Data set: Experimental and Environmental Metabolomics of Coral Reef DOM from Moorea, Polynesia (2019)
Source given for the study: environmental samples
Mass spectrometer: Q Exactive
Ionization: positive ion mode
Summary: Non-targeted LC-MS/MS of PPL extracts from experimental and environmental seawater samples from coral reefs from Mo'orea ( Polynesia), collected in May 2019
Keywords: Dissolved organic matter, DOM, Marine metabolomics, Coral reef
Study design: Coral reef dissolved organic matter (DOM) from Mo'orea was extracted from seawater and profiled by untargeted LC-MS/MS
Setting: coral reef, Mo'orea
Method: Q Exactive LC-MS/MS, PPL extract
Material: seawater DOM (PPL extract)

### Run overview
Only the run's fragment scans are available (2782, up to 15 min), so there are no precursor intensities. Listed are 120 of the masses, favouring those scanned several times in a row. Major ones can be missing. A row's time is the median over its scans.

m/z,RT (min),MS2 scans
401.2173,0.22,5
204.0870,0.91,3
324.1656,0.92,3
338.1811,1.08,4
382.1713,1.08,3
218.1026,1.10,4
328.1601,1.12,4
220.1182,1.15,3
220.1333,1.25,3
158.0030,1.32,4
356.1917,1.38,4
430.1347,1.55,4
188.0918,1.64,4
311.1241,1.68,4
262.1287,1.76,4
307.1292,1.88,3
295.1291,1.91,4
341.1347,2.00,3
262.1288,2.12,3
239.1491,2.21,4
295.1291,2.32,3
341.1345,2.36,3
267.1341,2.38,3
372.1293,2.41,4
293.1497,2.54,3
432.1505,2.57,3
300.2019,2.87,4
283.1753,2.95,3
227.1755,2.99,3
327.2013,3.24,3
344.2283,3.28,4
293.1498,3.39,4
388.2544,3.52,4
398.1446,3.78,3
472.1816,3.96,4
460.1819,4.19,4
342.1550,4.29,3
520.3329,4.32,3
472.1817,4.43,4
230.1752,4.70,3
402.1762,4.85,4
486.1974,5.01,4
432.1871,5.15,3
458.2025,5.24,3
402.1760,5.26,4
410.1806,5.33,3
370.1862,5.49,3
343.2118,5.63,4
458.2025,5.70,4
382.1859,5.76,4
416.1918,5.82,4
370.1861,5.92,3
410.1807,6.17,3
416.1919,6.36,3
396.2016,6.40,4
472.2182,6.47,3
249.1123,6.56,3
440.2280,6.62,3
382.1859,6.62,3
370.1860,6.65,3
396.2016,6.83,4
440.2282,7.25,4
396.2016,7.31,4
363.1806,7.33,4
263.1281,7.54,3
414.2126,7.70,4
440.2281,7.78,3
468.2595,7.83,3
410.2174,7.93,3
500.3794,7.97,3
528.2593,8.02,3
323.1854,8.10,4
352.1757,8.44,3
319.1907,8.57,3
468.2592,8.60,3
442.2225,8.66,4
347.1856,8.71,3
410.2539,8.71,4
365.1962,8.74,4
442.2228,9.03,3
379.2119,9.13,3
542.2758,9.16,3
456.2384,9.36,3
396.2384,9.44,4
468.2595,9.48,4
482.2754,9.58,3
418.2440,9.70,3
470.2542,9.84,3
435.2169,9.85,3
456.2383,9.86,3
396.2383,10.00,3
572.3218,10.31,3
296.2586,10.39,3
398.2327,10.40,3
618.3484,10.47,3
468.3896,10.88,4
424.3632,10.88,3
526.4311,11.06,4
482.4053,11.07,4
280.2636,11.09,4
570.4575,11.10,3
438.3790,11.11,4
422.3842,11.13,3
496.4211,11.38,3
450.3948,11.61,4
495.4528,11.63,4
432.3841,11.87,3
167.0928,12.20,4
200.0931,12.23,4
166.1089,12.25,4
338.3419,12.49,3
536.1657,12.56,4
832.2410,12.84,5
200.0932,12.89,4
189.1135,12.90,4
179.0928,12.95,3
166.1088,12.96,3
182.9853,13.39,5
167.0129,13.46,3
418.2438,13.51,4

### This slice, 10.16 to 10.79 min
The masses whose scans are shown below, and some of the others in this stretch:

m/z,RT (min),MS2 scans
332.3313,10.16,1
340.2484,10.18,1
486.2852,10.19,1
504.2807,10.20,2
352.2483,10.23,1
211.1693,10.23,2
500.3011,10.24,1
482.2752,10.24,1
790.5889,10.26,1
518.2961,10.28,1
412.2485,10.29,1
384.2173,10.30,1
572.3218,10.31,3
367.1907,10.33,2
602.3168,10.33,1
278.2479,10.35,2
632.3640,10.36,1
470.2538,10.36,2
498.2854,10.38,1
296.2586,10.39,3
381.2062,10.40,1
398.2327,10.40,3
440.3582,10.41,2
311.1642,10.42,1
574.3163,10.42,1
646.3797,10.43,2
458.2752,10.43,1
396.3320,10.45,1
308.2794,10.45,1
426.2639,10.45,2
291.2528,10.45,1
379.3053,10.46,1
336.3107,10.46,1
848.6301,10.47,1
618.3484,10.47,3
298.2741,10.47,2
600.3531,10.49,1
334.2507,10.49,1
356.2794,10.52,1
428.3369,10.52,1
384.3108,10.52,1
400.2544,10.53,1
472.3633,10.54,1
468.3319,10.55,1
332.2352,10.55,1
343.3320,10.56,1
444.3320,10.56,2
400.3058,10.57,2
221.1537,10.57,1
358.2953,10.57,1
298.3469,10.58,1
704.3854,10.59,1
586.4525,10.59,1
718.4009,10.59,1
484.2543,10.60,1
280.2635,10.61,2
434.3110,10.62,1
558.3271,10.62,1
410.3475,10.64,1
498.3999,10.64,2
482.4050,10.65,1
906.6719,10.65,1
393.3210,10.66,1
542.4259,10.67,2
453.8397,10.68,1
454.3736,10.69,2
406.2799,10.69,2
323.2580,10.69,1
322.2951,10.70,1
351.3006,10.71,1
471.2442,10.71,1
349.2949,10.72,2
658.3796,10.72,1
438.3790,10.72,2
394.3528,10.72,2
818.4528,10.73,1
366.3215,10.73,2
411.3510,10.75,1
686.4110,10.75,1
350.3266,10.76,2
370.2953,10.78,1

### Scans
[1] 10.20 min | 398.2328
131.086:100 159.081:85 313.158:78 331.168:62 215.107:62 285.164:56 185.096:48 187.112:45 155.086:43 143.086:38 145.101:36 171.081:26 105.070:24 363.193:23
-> C24H32NO4+; most likely C24H28O4 as [M+NH4]+. No structure assigned. Confidence 0.98.
Fragment ions: 313.158: C23H21O+ | 285.164: C22H21+ | 215.107: C14H15O2+ | 187.112: C13H15O+ | 185.096: C13H13O+ | 171.081: C12H11O+ | 159.081: C11H11O+ | 155.086: C12H11+ | 145.101: C11H13+ | 143.086: C11H11+ | 131.086: C10H11+ | 105.070: C8H9+

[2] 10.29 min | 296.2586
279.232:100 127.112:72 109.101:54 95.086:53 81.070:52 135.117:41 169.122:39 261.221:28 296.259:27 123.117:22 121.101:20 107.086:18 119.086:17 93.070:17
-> Ion formula C18H34NO2+; adduct and structure open. Confidence 1.00.
Fragment ions: 296.259: precursor | 279.232: C18H31O2+ (NH3 lost) | 261.221: C18H29O+ (H2O + NH3 lost) | 169.122: C10H17O2+ | 135.117: C10H15+ | 127.112: C8H15O+ | 123.117: C9H15+ | 121.101: C9H13+ | 119.086: C9H11+ | 109.101: C8H13+ | 107.086: C8H11+ | 95.086: C7H11+ | 93.070: C7H9+ | 81.070: C6H9+

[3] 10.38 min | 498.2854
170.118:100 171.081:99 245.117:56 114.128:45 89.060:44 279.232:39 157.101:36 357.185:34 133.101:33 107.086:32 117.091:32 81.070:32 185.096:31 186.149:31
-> Ion formula probably C29H40NO6+. Confidence 0.83.
Fragment ions: 279.232: C18H31O2+ | 245.117: C15H17O3+ | 186.149: C10H20NO2+ | 185.096: C13H13O+ | 171.081: C12H11O+ | 170.118: C9H16NO2+ | 157.101: C12H13+ | 133.101: C10H13+ | 117.091: C6H13O2+ | 107.086: C8H11+ | 81.070: C6H9+

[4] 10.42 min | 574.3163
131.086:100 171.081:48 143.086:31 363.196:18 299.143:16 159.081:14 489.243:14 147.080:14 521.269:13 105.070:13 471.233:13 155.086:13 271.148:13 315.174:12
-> Ion formula probably C35H44NO6+. Confidence 0.56.
Fragment ions: 521.269: C35H37O4+ (2 H2O + NH3 lost) | 489.243: C34H33O3+ | 471.233: C34H31O2+ | 363.196: C24H27O3+ | 315.174: C23H23O+ | 299.143: C22H19O+ | 271.148: C21H19+ | 171.081: C12H11O+ | 159.081: C11H11O+ | 155.086: C12H11+ | 147.080: C10H11O+ | 143.086: C11H11+ | 131.086: C10H11+ | 105.070: C8H9+

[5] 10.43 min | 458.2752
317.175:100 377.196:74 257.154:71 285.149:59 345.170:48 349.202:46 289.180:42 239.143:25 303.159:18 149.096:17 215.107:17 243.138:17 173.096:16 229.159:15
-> C23H40NO8+; most likely C23H36O8 as [M+NH4]+. No structure assigned. Much of the strong signal is not assigned to this ion.

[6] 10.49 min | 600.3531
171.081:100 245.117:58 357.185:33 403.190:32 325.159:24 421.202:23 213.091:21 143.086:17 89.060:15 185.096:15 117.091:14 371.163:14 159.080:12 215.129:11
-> By mass alone: 143.086 C11H11+, 117.091 C6H13O2+, 89.060 C4H9O2+. No formula scored well. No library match.

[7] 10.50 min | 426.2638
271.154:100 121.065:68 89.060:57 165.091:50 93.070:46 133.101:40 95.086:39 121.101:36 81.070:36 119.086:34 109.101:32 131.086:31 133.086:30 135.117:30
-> Ion formula probably C26H36NO4+. Confidence 0.57.
Fragment ions: 165.091: C10H13O2+ | 135.117: C10H15+ | 133.101: C10H13+ | 131.086: C10H11+ | 121.101: C9H13+ | 121.065: C8H9O+ | 119.086: C9H11+ | 109.101: C8H13+ | 95.086: C7H11+ | 93.070: C7H9+ | 81.070: C6H9+

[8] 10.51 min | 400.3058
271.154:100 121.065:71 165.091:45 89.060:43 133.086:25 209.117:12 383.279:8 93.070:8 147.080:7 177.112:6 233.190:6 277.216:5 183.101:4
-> [M+NH4]+ of C22H38O5, probably Triton X-45(n=4), CC(C)(C)CC(C)(C)c1ccc(OCCOCCOCCOCCO)cc1. Confidence 0.79.
Chance of each structure for C22H38O5 [M+NH4]+: 0.79 Triton X-45(n=4), CC(C)(C)CC(C)(C)c1ccc(OCCOCCOCCOCCO)cc1 | 0.21 none of these
Fragment ions: 383.279: C22H39O5+ (NH3 lost) | 271.154: C14H23O5+ from *c1ccc(OCCOCCOCCOCCO)cc1 | 209.117: C12H17O3+ | 183.101: C10H15O3+ | 165.091: C10H13O2+ | 147.080: C10H11O+ | 121.065: C8H9O+ | 93.070: C7H9+

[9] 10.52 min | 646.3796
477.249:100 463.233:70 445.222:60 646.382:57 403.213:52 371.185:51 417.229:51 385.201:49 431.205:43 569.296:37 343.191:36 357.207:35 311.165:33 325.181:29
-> Ion formula probably C32H56NO12+. This scan alone may not settle the call. Much of the strong signal is not assigned to this ion.

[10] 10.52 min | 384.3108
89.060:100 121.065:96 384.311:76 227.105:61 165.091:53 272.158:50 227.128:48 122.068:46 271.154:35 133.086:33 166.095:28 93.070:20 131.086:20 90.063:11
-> C22H42NO4+; most likely C22H38O4 as [M+NH4]+. No structure assigned. Confidence 0.85.
Fragment ions: 384.311: precursor | 227.128: C12H19O4+ | 165.091: C10H13O2+ | 131.086: C10H11+ | 121.065: C8H9O+ | 93.070: C7H9+

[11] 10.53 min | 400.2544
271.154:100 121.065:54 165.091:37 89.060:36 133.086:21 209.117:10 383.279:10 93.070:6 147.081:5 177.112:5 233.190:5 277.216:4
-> Ion formula probably C18H40O7P+. What was isolated is the M+1 isotope of that ion. Confidence 0.85.

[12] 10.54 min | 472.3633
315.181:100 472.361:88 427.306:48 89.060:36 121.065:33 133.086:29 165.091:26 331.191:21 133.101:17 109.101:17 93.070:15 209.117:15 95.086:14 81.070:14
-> C26H50NO6+; most likely C26H46O6 as [M+NH4]+. No structure assigned. Confidence 0.85.
Fragment ions: 472.361: precursor | 427.306: C24H43O6+ (C2H7N lost) | 315.181: C16H27O6+ | 209.117: C12H17O3+ | 165.091: C10H13O2+ | 133.101: C10H13+ | 121.065: C8H9O+ | 109.101: C8H13+ | 95.086: C7H11+ | 93.070: C7H9+ | 81.070: C6H9+

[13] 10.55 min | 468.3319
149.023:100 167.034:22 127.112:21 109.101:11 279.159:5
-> Ion formula probably C26H46NO6+. Confidence 0.69.
Fragment ions: 279.159: C16H23O4+ | 167.034: C8H7O4+ | 149.023: C8H5O3+ | 127.112: C8H15O+ | 109.101: C8H13+

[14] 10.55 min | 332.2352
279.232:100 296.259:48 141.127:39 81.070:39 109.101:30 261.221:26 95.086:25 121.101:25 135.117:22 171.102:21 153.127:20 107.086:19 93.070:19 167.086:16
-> Precursor loses HCl to 296.259. By mass alone: 153.127 C10H17O+, 141.127 C9H17O+, 135.117 C10H15+, 121.101 C9H13+, 109.101 C8H13+, 107.086 C8H11+, 95.086 C7H11+, 93.070 C7H9+, 81.070 C6H9+. No formula scored well. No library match.

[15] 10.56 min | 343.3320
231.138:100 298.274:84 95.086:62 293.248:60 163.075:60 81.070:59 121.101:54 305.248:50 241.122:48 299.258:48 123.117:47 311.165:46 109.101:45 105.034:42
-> Ion formula probably C20H43N2O2+. This spectrum alone may not be enough to confirm it. Confidence 0.68.
Fragment ions: 298.274: C18H36NO2+ (C2H7N lost) | 123.117: C9H15+ | 121.101: C9H13+ | 109.101: C8H13+ | 95.086: C7H11+ | 81.070: C6H9+

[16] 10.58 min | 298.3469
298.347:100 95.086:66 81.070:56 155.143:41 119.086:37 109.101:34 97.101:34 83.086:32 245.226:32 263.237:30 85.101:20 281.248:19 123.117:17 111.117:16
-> Ion formula probably C20H44N+.

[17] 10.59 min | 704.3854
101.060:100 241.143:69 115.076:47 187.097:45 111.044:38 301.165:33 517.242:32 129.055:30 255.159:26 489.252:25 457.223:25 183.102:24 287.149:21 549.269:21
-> Ion formula probably C34H58NO14+. Confidence 0.59.
Fragment ions: 301.165: C15H25O6+ | 287.149: C14H23O6+ | 255.159: C14H23O4+ | 241.143: C13H21O4+ | 187.097: C9H15O4+ | 183.102: C10H15O3+ | 129.055: C6H9O3+ | 115.076: C6H11O2+ | 111.044: C6H7O2+ | 101.060: C5H9O2+

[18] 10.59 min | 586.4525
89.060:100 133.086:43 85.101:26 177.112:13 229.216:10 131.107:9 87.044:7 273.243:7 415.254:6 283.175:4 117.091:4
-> Tentatively CCCCCCCCCCCOCCOCCOCCOCCOCCOCCOCCOCCOCCO or a related isomer (C29H60O10, [M+NH4]+). Confidence 0.51.
Fragment ions: 415.254: C18H39O10+ | 283.175: C12H27O7+ | 273.243: C16H33O3+ | 229.216: C14H29O2+ | 177.112: C8H17O4+ | 133.086: C6H13O3+ | 131.107: C7H15O2+ | 117.091: C6H13O2+ | 89.060: C4H9O2+ | 87.044: C4H7O2+ | 85.101: C6H13+

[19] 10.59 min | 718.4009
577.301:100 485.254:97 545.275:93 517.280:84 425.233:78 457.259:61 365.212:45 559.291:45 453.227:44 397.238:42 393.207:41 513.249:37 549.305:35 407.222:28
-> No formula scored well. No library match.

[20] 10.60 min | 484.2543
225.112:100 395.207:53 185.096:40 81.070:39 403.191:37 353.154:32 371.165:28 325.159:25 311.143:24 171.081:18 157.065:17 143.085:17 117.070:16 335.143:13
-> Ion formula probably C24H38NO9+. Confidence 0.85.
Fragment ions: 395.207: C21H31O7+ (C3H7NO2 lost) | 225.112: C12H17O4+ | 185.096: C13H13O+ | 171.081: C12H11O+ | 157.065: C11H9O+ | 143.085: C11H11+ | 117.070: C9H9+ | 81.070: C6H9+

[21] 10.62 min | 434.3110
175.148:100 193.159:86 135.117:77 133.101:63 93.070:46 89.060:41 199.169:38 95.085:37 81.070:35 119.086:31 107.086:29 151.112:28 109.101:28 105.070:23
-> C22H44NO7+; most likely C22H40O7 as [M+NH4]+. No structure assigned. Confidence 0.86.
Fragment ions: 199.169: C12H23O2+ | 193.159: C13H21O+ | 175.148: C13H19+ | 151.112: C10H15O+ | 135.117: C10H15+ | 133.101: C10H13+ | 119.086: C9H11+ | 109.101: C8H13+ | 107.086: C8H11+ | 105.070: C8H9+ | 95.085: C7H11+ | 93.070: C7H9+ | 89.060: C4H9O2+ | 81.070: C6H9+

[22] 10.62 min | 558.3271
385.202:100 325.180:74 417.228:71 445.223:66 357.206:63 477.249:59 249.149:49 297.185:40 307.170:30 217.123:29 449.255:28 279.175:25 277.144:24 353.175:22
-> No formula scored well. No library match.

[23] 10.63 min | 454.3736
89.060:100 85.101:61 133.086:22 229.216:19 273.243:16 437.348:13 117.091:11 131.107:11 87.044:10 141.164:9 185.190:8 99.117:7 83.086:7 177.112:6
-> Tentatively CCCCCCCCCCCOCCOCCOCCOCCOCCOCCO or a related isomer (C23H48O7, [M+NH4]+). Confidence 0.51.
Fragment ions: 437.348: C23H49O7+ (NH3 lost) | 229.216: C14H29O2+ | 185.190: C12H25O+ | 177.112: C8H17O4+ | 141.164: C10H21+ | 133.086: C6H13O3+ | 131.107: C7H15O2+ | 117.091: C6H13O2+ | 99.117: C7H15+ | 89.060: C4H9O2+ | 87.044: C4H7O2+ | 85.101: C6H13+ | 83.086: C6H11+

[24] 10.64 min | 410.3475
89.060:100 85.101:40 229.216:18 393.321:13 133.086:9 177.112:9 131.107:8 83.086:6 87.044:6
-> Tentatively 2-[2-[2-[2-(2-undecoxyethoxy)ethoxy]ethoxy]ethoxy]ethanol, CCCCCCCCCCCOCCOCCOCCOCCOCCO or a related isomer (C21H44O6, [M+NH4]+). Confidence 0.51. Class: Organooxygen compounds.
Fragment ions: 393.321: C21H45O6+ (NH3 lost) | 131.107: C7H15O2+ | 87.044: C4H7O2+ | 85.101: C6H13+ | 83.086: C6H11+

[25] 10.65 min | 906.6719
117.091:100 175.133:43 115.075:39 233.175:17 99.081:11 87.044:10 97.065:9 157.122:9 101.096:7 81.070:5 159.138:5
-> [M+NH4]+ of C45H92O16, probably CC(O)COC(C)COC(C)COC(C)COC(C)COC(C)COC(C)COC(C)COC(C)COC(C)COC(C)COC(C)COC(C)COC(C)COC(C)CO. Confidence 0.77.
Chance of each structure for C45H92O16 [M+NH4]+: 0.77 CC(O)COC(C)COC(C)COC(C)COC(C)COC(C)COC(C)COC(C)COC(C)COC(C)COC(C)COC(C)COC(C)COC(C)COC(C)CO | 0.23 none of these
Fragment ions: 233.175: C12H25O4+ | 175.133: C9H19O3+ | 159.138: C9H19O2+ | 157.122: C9H17O2+ | 117.091: C6H13O2+ | 115.075: C6H11O2+ | 101.096: C6H13O+ | 99.081: C6H11O+ | 97.065: C6H9O+ | 87.044: C4H7O2+ | 81.070: C6H9+

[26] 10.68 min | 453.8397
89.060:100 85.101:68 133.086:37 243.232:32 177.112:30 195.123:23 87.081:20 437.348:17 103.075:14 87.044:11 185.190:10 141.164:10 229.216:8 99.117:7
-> By mass alone: 141.164 C10H21+, 133.086 C6H13O3+, 103.075 C5H11O2+, 99.117 C7H15+, 89.060 C4H9O2+, 87.081 C5H11O+, 87.044 C4H7O2+, 85.101 C6H13+. Possible markers: 133.086 (polyethylene glycol unit), 89.060 (polyethylene glycol unit). No formula scored well. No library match.

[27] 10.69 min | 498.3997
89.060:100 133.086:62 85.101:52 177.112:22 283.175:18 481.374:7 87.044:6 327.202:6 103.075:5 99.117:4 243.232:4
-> Tentatively CCCCCCCCCCCOCCOCCOCCOCCOCCOCCOCCO or a related isomer (C25H52O8, [M+NH4]+). Confidence 0.50. Class: Organooxygen compounds.
Fragment ions: 481.374: C25H53O8+ (NH3 lost) | 327.202: C14H31O8+ | 283.175: C12H27O7+ | 243.232: C15H31O2+ | 177.112: C8H17O4+ | 133.086: C6H13O3+ | 103.075: C5H11O2+ | 99.117: C7H15+ | 89.060: C4H9O2+ | 87.044: C4H7O2+ | 85.101: C6H13+

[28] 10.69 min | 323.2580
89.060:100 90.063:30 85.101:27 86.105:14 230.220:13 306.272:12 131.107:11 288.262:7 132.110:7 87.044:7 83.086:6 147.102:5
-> Ion formula probably C20H35O3+. Confidence 0.56.
Fragment ions: 147.102: C7H15O3+ | 131.107: C7H15O2+ | 87.044: C4H7O2+ | 85.101: C6H13+ | 83.086: C6H11+

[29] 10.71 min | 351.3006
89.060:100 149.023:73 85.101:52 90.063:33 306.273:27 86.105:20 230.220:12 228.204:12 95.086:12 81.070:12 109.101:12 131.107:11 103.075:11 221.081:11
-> By mass alone: 131.107 C7H15O2+, 109.101 C8H13+, 103.075 C5H11O2+, 95.086 C7H11+, 89.060 C4H9O2+, 85.101 C6H13+, 81.070 C6H9+. Possible markers: 89.060 (polyethylene glycol unit). No formula scored well. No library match.

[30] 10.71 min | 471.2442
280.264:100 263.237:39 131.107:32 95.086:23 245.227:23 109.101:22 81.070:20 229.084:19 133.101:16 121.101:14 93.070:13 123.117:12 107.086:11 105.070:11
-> By mass alone: 133.101 C10H13+, 131.107 C7H15O2+, 123.117 C9H15+, 121.101 C9H13+, 109.101 C8H13+, 107.086 C8H11+, 105.070 C8H9+, 95.086 C7H11+, 93.070 C7H9+, 81.070 C6H9+. No formula scored well. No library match.

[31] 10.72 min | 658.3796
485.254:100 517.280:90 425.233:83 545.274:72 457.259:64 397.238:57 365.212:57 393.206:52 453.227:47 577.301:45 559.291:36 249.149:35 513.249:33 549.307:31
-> No formula scored well. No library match.

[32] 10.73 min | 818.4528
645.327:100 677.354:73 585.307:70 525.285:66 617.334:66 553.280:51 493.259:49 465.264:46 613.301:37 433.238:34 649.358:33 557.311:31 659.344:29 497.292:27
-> Ion formula probably C40H68NO16+. This scan alone may not settle the call.

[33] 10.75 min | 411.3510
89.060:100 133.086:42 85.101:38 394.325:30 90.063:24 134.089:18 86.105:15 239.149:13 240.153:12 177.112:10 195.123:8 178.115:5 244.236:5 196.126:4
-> Tentatively 2-[2-[2-[2-(2-undecoxyethoxy)ethoxy]ethoxy]ethoxy]ethanol, CCCCCCCCCCCOCCOCCOCCOCCOCCO or a related isomer (C21H44O6, [M+NH4]+). What was isolated is the M+1 isotope of that ion. Confidence 0.60.

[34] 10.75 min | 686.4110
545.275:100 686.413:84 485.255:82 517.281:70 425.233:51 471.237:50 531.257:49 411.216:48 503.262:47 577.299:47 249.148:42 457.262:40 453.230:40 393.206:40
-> No formula scored well. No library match.

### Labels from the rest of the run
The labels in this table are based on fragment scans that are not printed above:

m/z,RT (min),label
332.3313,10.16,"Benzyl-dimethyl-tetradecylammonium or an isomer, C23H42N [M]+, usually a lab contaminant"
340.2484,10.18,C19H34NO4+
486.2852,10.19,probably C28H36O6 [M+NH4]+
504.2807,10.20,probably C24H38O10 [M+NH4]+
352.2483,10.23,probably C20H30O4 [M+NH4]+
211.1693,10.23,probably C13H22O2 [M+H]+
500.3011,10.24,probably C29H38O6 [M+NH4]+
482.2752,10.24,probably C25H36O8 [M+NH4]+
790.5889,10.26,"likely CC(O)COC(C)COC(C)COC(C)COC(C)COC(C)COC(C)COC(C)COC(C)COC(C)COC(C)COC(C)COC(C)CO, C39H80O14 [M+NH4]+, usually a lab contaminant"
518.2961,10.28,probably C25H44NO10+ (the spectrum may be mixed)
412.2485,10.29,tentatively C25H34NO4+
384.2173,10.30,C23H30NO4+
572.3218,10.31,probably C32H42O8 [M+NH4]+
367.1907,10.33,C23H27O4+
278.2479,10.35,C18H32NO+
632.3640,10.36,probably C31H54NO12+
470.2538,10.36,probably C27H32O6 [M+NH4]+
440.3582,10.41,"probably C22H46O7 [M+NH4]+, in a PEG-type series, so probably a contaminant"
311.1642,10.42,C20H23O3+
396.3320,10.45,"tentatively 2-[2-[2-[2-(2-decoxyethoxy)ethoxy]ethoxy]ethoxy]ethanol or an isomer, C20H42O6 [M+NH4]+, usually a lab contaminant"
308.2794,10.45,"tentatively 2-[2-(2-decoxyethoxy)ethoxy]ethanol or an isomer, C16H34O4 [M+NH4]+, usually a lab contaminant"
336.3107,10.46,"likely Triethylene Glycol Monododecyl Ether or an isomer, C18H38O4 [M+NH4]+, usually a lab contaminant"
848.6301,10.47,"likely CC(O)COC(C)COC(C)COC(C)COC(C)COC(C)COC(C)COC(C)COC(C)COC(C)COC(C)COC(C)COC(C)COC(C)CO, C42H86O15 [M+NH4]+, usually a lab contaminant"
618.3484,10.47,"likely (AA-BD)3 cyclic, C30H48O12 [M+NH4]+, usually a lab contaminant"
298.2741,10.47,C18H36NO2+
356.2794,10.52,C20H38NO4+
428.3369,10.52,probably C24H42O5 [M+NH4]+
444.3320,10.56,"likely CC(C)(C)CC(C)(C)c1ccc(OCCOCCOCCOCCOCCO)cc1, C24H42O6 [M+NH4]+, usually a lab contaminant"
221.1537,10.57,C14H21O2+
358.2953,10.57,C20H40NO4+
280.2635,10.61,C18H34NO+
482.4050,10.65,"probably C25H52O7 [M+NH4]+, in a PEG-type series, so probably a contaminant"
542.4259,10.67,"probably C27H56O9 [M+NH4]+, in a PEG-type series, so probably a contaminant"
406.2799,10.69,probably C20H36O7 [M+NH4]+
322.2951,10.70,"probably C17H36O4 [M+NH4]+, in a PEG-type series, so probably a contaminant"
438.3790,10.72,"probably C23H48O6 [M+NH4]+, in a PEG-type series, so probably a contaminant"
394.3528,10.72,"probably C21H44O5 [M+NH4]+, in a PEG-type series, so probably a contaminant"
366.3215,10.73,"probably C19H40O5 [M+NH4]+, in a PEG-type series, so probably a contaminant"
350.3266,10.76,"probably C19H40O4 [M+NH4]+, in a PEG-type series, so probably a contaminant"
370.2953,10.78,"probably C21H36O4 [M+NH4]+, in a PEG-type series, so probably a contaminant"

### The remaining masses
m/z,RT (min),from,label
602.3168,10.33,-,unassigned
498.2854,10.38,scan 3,tentatively C29H40NO6+
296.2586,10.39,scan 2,C18H34NO2+
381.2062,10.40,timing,probably [M+H]+ of the molecule that gives 398.2327 (C24H28O4)
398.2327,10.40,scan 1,probably C24H28O4 [M+NH4]+
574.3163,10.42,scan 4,tentatively C35H44NO6+
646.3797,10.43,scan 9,tentatively C32H56NO12+ (the spectrum may be mixed)
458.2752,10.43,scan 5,probably C23H36O8 [M+NH4]+ (the spectrum may be mixed)
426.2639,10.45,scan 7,tentatively C26H36NO4+
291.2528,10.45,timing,"probably [M+H]+ of the molecule that gives 308.2794 (tentatively 2-[2-(2-decoxyethoxy)ethoxy]ethanol or an isomer), usually a lab contaminant"
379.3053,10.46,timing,"probably [M+H]+ of the molecule that gives 396.3320 (C20H42O6), usually a lab contaminant"
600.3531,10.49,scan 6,unassigned
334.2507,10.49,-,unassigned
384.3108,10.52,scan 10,probably C22H38O4 [M+NH4]+
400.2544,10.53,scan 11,perhaps an isotope peak of C18H40O7P+
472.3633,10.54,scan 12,probably C26H46O6 [M+NH4]+
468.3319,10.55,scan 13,tentatively C26H46NO6+
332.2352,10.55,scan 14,unassigned
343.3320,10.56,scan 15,tentatively C20H43N2O2+
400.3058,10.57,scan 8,"likely Triton X-45(n=4), C22H38O5 [M+NH4]+, usually a lab contaminant"
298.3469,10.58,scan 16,tentatively C20H44N+
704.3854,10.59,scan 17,tentatively C34H58NO14+
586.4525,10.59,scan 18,"tentatively CCCCCCCCCCCOCCOCCOCCOCCOCCOCCOCCOCCOCCO or an isomer, C29H60O10 [M+NH4]+, usually a lab contaminant"
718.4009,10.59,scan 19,unassigned
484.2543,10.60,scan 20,tentatively C24H38NO9+
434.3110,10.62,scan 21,probably C22H40O7 [M+NH4]+
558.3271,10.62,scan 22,unassigned
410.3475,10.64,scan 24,"tentatively 2-[2-[2-[2-(2-undecoxyethoxy)ethoxy]ethoxy]ethoxy]ethanol or an isomer, C21H44O6 [M+NH4]+, usually a lab contaminant"
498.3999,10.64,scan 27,"tentatively CCCCCCCCCCCOCCOCCOCCOCCOCCOCCOCCO or an isomer, C25H52O8 [M+NH4]+, usually a lab contaminant"
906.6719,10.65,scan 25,"likely CC(O)COC(C)COC(C)COC(C)COC(C)COC(C)COC(C)COC(C)COC(C)COC(C)COC(C)COC(C)COC(C)COC(C)COC(C)CO, C45H92O16 [M+NH4]+, usually a lab contaminant"
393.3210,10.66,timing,"probably [M+H]+ of the molecule that gives 410.3475 (C21H44O6), usually a lab contaminant"
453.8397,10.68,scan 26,unassigned
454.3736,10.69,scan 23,"tentatively CCCCCCCCCCCOCCOCCOCCOCCOCCOCCO or an isomer, C23H48O7 [M+NH4]+, usually a lab contaminant"
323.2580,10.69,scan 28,tentatively C20H35O3+
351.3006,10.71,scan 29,unassigned
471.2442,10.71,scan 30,unassigned
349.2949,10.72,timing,"probably [M+H]+ of the molecule that gives 366.3215 (C19H40O5), in a PEG-type series, so probably a contaminant"
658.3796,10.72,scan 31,unassigned
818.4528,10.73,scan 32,tentatively C40H68NO16+
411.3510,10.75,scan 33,perhaps an isotope peak of C21H48NO6+
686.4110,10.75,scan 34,unassigned

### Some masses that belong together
- At 10.40 min, 2 masses probably come from one molecule, C24H28O4: 398.2327 [M+NH4]+ and 381.2062 [M+H]+.
- At 10.45 min, 2 masses probably come from one molecule, tentatively 2-[2-[2-[2-(2-decoxyethoxy)ethoxy]ethoxy]ethoxy]ethanol or an isomer (C20H42O6), usually a lab contaminant: 396.3320 [M+NH4]+ and 379.3053 [M+H]+.
- At 10.45 min, 2 masses probably come from one molecule, tentatively 2-[2-(2-decoxyethoxy)ethoxy]ethanol or an isomer (C16H34O4), usually a lab contaminant: 308.2794 [M+NH4]+ and 291.2528 [M+H]+.
- At 10.64 min, 2 masses probably come from one molecule, tentatively 2-[2-[2-[2-(2-undecoxyethoxy)ethoxy]ethoxy]ethoxy]ethanol or an isomer (C21H44O6), usually a lab contaminant: 410.3475 [M+NH4]+ and 393.3210 [M+H]+.
- At 10.73 min, 2 masses probably come from one molecule, C19H40O5, in a PEG-type series, so probably a contaminant: 366.3215 [M+NH4]+ and 349.2949 [M+H]+.